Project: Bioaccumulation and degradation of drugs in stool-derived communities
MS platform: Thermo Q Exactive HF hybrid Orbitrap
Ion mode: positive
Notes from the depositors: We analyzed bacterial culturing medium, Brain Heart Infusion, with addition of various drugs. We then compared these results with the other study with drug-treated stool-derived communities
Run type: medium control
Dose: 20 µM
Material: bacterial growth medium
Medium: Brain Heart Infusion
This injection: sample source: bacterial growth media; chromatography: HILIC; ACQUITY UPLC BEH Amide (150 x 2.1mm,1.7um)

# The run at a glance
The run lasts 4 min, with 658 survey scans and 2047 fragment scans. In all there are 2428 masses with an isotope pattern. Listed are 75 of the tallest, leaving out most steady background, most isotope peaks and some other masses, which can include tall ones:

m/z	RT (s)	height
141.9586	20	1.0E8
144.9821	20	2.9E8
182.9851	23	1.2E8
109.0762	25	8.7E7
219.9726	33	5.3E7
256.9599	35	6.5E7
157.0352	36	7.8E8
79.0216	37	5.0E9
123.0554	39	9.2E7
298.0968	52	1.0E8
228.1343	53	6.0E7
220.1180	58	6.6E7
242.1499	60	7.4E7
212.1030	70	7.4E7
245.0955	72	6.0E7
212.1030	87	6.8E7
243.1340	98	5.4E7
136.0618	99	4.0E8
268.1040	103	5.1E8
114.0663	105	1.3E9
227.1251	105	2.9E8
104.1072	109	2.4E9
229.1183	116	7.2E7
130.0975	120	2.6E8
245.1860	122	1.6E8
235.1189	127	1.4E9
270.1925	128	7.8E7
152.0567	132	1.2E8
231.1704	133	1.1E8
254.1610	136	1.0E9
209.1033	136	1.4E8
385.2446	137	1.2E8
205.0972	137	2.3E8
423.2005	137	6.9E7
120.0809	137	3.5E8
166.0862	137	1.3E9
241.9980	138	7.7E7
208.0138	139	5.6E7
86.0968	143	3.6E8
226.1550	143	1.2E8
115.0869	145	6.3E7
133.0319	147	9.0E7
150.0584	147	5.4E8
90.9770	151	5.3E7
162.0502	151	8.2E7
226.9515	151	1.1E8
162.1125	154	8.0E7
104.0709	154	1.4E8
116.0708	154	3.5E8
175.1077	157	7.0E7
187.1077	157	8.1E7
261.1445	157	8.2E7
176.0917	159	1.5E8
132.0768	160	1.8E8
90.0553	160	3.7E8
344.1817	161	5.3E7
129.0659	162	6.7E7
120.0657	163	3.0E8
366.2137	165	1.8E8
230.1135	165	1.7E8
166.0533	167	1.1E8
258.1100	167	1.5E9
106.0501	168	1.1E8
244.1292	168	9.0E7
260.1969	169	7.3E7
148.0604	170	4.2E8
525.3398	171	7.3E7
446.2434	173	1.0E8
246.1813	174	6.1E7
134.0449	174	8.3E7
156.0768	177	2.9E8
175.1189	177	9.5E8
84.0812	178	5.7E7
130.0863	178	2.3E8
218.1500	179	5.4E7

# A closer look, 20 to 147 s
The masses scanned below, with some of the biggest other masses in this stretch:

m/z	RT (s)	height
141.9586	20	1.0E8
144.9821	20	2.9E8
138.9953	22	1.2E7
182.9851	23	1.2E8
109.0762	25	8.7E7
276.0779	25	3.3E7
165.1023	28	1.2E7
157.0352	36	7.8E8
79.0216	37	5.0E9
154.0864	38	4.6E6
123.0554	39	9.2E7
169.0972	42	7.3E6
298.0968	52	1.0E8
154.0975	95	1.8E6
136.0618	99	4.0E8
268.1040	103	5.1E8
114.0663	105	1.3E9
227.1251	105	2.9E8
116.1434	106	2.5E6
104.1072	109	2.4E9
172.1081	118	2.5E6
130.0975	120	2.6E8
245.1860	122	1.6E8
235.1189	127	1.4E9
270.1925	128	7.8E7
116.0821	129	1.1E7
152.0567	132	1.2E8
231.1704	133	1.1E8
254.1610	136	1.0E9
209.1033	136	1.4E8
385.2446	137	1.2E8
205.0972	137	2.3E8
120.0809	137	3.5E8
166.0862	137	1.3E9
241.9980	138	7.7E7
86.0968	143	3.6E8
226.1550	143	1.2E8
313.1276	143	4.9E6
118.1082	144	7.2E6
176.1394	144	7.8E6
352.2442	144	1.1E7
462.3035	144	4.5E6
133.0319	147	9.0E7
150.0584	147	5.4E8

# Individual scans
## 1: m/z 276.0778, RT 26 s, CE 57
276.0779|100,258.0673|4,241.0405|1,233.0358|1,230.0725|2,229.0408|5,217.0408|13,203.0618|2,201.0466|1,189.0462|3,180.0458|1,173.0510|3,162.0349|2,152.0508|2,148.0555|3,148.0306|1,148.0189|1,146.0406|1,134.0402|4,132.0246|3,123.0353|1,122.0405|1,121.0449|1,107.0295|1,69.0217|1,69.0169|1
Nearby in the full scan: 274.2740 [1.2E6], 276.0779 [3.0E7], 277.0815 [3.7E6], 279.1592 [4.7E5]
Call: Likely CN1Cc2c(C(=O)O)ncn2-c2ccc(F)cc2C1=O (C13H10FN3O3, [M+H]+).
Assigned peaks:
- 276.0779: C13H11FN3O3+ (precursor)
- 258.0673: C13H9FN3O2+ loss of H2O
- 241.0405: C13H6FN2O2+ loss of H2O + NH3
- 233.0358: C11H6FN2O3+ loss of C2H5N
- 230.0725: C12H9FN3O+ loss of CH2O2
- 229.0408: C12H6FN2O2+ loss of CH5NO
- 217.0408: C11H6FN2O2+ loss of C2H5NO
- 203.0618: C11H8FN2O+ loss of C2H3NO2
- 201.0466: C11H6FN2O+ loss of C2H5NO2
- 173.0510: C10H6FN2+
- 148.0555: C9H7FN+
- 148.0306: C7H3FN3+
- 146.0406: C9H5FN+
- 134.0402: C8H5FN+
- 123.0353: C6H4FN2+
- 122.0405: C7H5FN+
- 107.0295: C7H4F+
Candidates for C13H10FN3O3 [M+H]+, with the chance of each:
- CN1Cc2c(C(=O)O)ncn2-c2ccc(F)cc2C1=O: 80%
- other: 20%

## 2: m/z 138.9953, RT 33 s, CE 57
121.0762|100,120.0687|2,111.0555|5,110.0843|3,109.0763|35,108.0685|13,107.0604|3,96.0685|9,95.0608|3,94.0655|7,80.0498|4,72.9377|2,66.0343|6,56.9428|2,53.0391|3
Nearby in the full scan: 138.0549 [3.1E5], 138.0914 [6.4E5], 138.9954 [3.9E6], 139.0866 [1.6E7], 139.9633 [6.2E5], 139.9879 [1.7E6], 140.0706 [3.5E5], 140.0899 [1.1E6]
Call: No annotation. The spectrum may be mixed.

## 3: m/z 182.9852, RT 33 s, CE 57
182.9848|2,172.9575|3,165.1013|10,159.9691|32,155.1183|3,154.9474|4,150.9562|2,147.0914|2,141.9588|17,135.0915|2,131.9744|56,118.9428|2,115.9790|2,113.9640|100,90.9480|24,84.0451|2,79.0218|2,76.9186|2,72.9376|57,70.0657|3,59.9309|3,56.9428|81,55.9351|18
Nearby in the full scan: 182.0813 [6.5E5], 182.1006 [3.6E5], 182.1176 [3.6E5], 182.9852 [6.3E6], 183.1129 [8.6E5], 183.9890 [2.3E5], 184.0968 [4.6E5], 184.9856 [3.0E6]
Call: Reads as inorganic or metal-containing ion.

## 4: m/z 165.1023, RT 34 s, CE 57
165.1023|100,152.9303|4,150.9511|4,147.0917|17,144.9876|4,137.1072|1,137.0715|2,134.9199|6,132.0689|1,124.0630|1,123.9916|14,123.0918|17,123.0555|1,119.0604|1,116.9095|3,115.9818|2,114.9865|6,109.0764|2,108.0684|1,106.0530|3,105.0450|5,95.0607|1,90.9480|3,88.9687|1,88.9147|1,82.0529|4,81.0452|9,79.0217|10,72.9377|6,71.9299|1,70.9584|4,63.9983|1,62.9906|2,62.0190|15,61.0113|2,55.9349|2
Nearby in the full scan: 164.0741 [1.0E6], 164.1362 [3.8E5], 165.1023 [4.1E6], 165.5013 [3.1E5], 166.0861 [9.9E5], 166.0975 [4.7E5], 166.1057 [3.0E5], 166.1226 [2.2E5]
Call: Tentative composition C9H13N2O+.

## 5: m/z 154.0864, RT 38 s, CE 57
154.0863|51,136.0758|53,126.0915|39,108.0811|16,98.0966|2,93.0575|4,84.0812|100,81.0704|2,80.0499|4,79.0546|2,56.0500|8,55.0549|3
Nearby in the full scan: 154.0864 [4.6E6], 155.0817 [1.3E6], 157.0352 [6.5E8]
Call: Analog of 1-acetylpiperidine-2-carboxylic acid (CC(=O)N1CCCCC1C(=O)O); mass difference -18.0106, -H2O. (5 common, 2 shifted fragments) That gives C8H12NO2+. The scaffold is a hypothesis.
Assigned peaks:
- 154.0863: C8H12NO2+ (precursor)
- 136.0758: C8H10NO+ loss of H2O
- 126.0915: C7H12NO+ loss of CO
- 108.0811: C7H10N+ loss of CH2O2
- 84.0812: C5H10N+ loss of C3H2O2
- 56.0500: C3H6N+ loss of C5H6O2
- 55.0549: C4H7+ loss of C4H5NO2

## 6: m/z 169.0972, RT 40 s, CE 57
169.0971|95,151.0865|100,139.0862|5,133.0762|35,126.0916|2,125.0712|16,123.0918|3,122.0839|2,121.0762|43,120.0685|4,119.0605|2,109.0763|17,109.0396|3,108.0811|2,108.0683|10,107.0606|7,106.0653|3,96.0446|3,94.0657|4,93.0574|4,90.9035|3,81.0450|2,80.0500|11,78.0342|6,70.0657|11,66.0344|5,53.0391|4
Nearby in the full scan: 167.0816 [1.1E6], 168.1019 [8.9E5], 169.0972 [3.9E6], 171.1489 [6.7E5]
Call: Level 3: related to the [M+H]+ ion of 5-acetyl-2,6-dimethyl-2,3-dihydro-1H-pyridin-4-one, CC(=O)C1=C(C)NC(C)CC1=O, with +N -CH (+0.9952 Da). 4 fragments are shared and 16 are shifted. Likely C8H12N2O2, observed as [M+H]+. The scaffold is a hypothesis.
Assigned peaks:
- 169.0971: C8H13N2O2+ (precursor)
- 151.0865: C8H11N2O+ loss of H2O
- 133.0762: C8H9N2+ loss of 2 H2O
- 126.0916: C7H12NO+ loss of HNCO
- 123.0918: C7H11N2+ loss of CH2O2
- 121.0762: C7H9N2+ loss of CH4O2
- 109.0763: C6H9N2+ loss of C2H4O2
- 109.0396: C5H5N2O+ loss of C3H8O
- 108.0811: C7H10N+ loss of CH3NO2
- 108.0683: C6H8N2+•
- 107.0606: C6H7N2+ loss of C2H6O2
- 106.0653: C7H8N+ loss of CH5NO2
- 96.0446: C5H6NO+ loss of C3H7NO
- 94.0657: C6H8N+ loss of C2H5NO2
- 81.0450: C4H5N2+ loss of C4H8O2
- 80.0500: C5H6N+ loss of C3H7NO2
- 78.0342: C5H4N+ loss of C3H9NO2

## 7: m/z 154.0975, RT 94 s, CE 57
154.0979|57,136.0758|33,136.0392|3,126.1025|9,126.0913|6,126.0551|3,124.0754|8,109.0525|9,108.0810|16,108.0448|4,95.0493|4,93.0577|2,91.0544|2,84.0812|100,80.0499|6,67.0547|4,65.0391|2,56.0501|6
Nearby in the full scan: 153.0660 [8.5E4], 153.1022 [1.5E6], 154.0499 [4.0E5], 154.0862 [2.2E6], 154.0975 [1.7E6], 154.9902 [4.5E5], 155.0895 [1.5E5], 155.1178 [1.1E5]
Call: The ion is C7H12N3O+.
Assigned peaks:
- 154.0979: C7H12N3O+ (precursor)
- 126.1025: C6H12N3+ loss of CO
- 108.0448: C6H6NO+ loss of CH6N2
- 84.0812: C5H10N+ loss of C2H2N2O
- 80.0499: C5H6N+ loss of C2H6N2O
- 67.0547: C5H7+ loss of C2H5N3O
- 56.0501: C3H6N+ loss of C4H6N2O

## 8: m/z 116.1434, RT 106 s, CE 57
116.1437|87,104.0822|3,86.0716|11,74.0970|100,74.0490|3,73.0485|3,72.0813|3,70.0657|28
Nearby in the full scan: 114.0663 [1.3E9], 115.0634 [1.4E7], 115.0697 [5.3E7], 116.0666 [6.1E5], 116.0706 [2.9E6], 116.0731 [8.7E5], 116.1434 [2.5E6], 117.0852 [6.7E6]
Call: C7H18N+; most likely C7H17N as [M+H]+. No structure assigned. Class: Organonitrogen compounds.
Assigned peaks:
- 116.1437: C7H18N+ (precursor)
- 74.0970: C4H12N+ loss of C3H6
Candidates for C7H17N [M+H]+, with the chance of each:
- CCCN(CC)CC: 17%
- N-methyl-N-propan-2-ylpropan-1-amine, CCCN(C)C(C)C: 13%
- N-methyl-N-propylpropan-1-amine, CCCN(C)CCC: 4%
- other: 66%

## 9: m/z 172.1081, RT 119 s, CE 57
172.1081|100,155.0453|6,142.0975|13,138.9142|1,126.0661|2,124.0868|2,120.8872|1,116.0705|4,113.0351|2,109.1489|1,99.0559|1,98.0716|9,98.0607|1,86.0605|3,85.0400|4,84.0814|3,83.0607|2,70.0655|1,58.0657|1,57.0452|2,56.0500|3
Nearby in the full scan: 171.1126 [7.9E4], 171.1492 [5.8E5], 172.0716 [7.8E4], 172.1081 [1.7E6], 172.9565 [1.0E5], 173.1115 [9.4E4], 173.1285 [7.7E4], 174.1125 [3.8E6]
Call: Tentative composition C7H14N3O2+.
Assigned peaks:
- 172.1081: C7H14N3O2+ (precursor)
- 142.0975: C6H12N3O+ loss of CH2O
- 126.0661: C5H8N3O+ loss of C2H6O
- 124.0868: C6H10N3+ loss of CH4O2
- 116.0705: C5H10NO2+ loss of C2H4N2
- 113.0351: C4H5N2O2+ loss of C3H9N
- 99.0559: C4H7N2O+ loss of C3H7NO
- 98.0716: C4H8N3+ loss of C3H6O2
- 98.0607: C5H8NO+ loss of C2H6N2O
- 86.0605: C4H8NO+ loss of C3H6N2O
- 85.0400: C3H5N2O+ loss of C4H9NO
- 84.0814: C5H10N+ loss of C2H4N2O2
- 83.0607: C4H7N2+ loss of C3H7NO2
- 70.0655: C4H8N+
- 58.0657: C3H8N+
- 57.0452: C2H5N2+
- 56.0500: C3H6N+

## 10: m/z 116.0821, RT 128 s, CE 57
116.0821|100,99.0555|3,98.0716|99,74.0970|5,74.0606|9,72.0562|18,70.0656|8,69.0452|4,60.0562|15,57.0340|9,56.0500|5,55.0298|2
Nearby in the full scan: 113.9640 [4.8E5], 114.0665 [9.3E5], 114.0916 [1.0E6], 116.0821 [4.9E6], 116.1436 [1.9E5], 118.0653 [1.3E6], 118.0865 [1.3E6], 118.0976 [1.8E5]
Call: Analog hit: 3-Guanidinopropionic acid | N=C(N)NCCC(=O)O | [M+H]+ | delta -15.9949 | -O. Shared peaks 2, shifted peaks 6. Ion C4H10N3O+, neutral C4H9N3O. Treat the relationship as a lead only.
Assigned peaks:
- 116.0821: C4H10N3O+ (precursor)
- 99.0555: C4H7N2O+ loss of NH3
- 98.0716: C4H8N3+ loss of H2O
- 74.0606: C3H8NO+ loss of CH2N2
- 57.0340: C3H5O+ loss of CH5N3
- 56.0500: C3H6N+ loss of CH4N2O

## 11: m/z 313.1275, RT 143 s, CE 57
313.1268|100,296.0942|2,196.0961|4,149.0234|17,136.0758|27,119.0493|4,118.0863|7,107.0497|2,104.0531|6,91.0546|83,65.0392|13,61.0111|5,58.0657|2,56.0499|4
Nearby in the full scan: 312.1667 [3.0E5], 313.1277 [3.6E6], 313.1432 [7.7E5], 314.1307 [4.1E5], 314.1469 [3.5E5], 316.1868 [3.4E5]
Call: Small ions: 149.0234 C8H5O3+, 136.0758 C8H10NO+, 118.0863 C5H12NO2+, 91.0546 C7H7+, 65.0392 C5H5+, 56.0499 C3H6N+. Commonly read as 149.0234 (phthalate), 136.0758 (tyrosine immonium), 91.0546 (benzyl or tropylium), though other structures fit.

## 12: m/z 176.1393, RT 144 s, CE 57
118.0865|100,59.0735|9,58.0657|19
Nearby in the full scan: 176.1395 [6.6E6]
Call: Tentative composition C7H18N3O2+.
Assigned peaks:
- 118.0865: C5H12NO2+ loss of C2H6N2
- 58.0657: C3H8N+

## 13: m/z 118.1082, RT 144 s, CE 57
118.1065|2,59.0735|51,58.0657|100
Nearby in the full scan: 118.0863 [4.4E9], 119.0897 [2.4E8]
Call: Reads as multiply charged ion. This ion alone may not settle the call. The spectrum may be mixed.

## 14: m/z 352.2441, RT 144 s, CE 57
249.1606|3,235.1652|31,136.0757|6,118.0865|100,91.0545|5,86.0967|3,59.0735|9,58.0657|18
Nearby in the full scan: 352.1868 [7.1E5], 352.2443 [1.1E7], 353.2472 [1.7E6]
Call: Tentative formulas, best first: C15H34N3O6+, score 0.11. Small ions: 136.0757 C8H10NO+, 118.0865 C5H12NO2+, 58.0657 C3H8N+.

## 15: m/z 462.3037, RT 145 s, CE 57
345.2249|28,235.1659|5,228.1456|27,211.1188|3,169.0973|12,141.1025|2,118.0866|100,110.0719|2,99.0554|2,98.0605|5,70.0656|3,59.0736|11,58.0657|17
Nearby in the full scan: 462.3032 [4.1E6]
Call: Small ions: 169.0973 C8H13N2O2+, 118.0866 C5H12NO2+, 58.0657 C3H8N+.

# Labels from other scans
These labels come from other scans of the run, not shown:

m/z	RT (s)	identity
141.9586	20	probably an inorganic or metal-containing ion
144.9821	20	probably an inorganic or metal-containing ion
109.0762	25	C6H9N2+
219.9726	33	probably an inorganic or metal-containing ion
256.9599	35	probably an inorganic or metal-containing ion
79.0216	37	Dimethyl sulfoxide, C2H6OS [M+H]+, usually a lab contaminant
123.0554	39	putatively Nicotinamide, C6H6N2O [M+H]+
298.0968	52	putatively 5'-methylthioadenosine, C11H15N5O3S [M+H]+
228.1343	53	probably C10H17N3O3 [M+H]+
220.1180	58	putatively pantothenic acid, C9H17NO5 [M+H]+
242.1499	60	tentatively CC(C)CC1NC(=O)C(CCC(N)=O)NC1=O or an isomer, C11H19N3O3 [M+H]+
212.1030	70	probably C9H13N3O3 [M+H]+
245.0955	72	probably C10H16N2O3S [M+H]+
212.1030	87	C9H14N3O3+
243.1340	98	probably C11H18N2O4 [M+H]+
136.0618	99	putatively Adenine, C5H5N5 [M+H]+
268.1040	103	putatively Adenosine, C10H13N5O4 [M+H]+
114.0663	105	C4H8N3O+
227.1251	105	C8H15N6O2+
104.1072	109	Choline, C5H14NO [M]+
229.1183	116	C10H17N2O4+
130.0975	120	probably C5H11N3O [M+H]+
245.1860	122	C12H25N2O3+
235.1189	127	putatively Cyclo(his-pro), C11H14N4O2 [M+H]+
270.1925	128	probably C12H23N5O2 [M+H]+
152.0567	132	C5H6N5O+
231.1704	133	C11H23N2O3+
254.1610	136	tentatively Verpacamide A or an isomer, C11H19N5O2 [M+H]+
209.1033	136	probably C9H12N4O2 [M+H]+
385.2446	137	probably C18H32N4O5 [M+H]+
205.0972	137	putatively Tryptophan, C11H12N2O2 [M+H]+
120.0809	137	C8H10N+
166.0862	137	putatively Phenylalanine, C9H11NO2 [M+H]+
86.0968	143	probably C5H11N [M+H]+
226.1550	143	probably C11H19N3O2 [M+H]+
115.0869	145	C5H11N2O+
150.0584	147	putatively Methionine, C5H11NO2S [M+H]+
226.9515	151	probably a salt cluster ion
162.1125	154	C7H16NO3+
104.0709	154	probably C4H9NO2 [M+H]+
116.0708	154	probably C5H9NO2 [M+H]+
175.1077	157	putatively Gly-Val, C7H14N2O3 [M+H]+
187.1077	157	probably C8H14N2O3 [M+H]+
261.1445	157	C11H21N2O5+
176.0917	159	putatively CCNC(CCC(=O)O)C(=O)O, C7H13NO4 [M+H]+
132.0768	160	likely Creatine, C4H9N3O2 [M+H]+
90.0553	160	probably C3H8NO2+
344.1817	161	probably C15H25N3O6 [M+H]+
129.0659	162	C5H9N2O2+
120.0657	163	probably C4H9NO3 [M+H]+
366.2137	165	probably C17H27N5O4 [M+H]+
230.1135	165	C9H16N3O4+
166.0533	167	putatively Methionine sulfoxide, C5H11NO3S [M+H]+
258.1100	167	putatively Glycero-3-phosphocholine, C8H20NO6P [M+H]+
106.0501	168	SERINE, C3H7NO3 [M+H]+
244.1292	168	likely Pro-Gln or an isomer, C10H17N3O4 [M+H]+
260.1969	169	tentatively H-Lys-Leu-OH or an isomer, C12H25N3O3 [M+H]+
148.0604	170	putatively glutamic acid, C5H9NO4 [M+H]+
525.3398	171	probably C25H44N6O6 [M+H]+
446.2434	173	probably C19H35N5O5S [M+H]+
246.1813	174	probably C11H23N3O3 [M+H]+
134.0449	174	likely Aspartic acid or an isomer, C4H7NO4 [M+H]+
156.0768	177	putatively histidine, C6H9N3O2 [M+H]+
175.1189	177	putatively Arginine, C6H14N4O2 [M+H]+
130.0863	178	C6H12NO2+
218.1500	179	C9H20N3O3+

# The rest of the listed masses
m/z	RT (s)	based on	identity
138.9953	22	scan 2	no label
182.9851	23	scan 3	probably an inorganic or metal-containing ion
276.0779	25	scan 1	likely CN1Cc2c(C(=O)O)ncn2-c2ccc(F)cc2C1=O, C13H10FN3O3 [M+H]+
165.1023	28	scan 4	tentatively C9H13N2O+
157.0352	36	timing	probably [2M+H]+ of the molecule that gives 79.0216 (Dimethyl sulfoxide), usually a lab contaminant
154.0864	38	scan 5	C8H12NO2+
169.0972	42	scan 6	probably C8H12N2O2 [M+H]+
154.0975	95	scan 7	C7H12N3O+
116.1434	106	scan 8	probably C7H17N [M+H]+
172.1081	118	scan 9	tentatively C7H14N3O2+
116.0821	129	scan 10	probably C4H9N3O [M+H]+
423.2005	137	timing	probably [M+K]+ of the molecule that gives 385.2446 (C18H32N4O5)
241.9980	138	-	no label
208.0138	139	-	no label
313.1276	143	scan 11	no label
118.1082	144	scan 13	probably a multiply charged ion
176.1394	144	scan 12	tentatively C7H18N3O2+
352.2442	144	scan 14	no label
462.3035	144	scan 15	no label
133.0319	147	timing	probably [M+H-NH3]+ of the molecule that gives 150.0584 (putatively Methionine)
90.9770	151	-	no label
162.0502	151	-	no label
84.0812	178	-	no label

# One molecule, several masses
- At 37 s, 2 masses probably come from one molecule, Dimethyl sulfoxide (C2H6OS), usually a lab contaminant: 79.0216 [M+H]+ and 157.0352 [2M+H]+.
- At 137 s, 2 masses probably come from one molecule, C18H32N4O5: 385.2446 [M+H]+ and 423.2005 [M+K]+.
- At 147 s, 2 masses probably come from one molecule, putatively Methionine (C5H11NO2S): 150.0584 [M+H]+ and 133.0319 [M+H-NH3]+.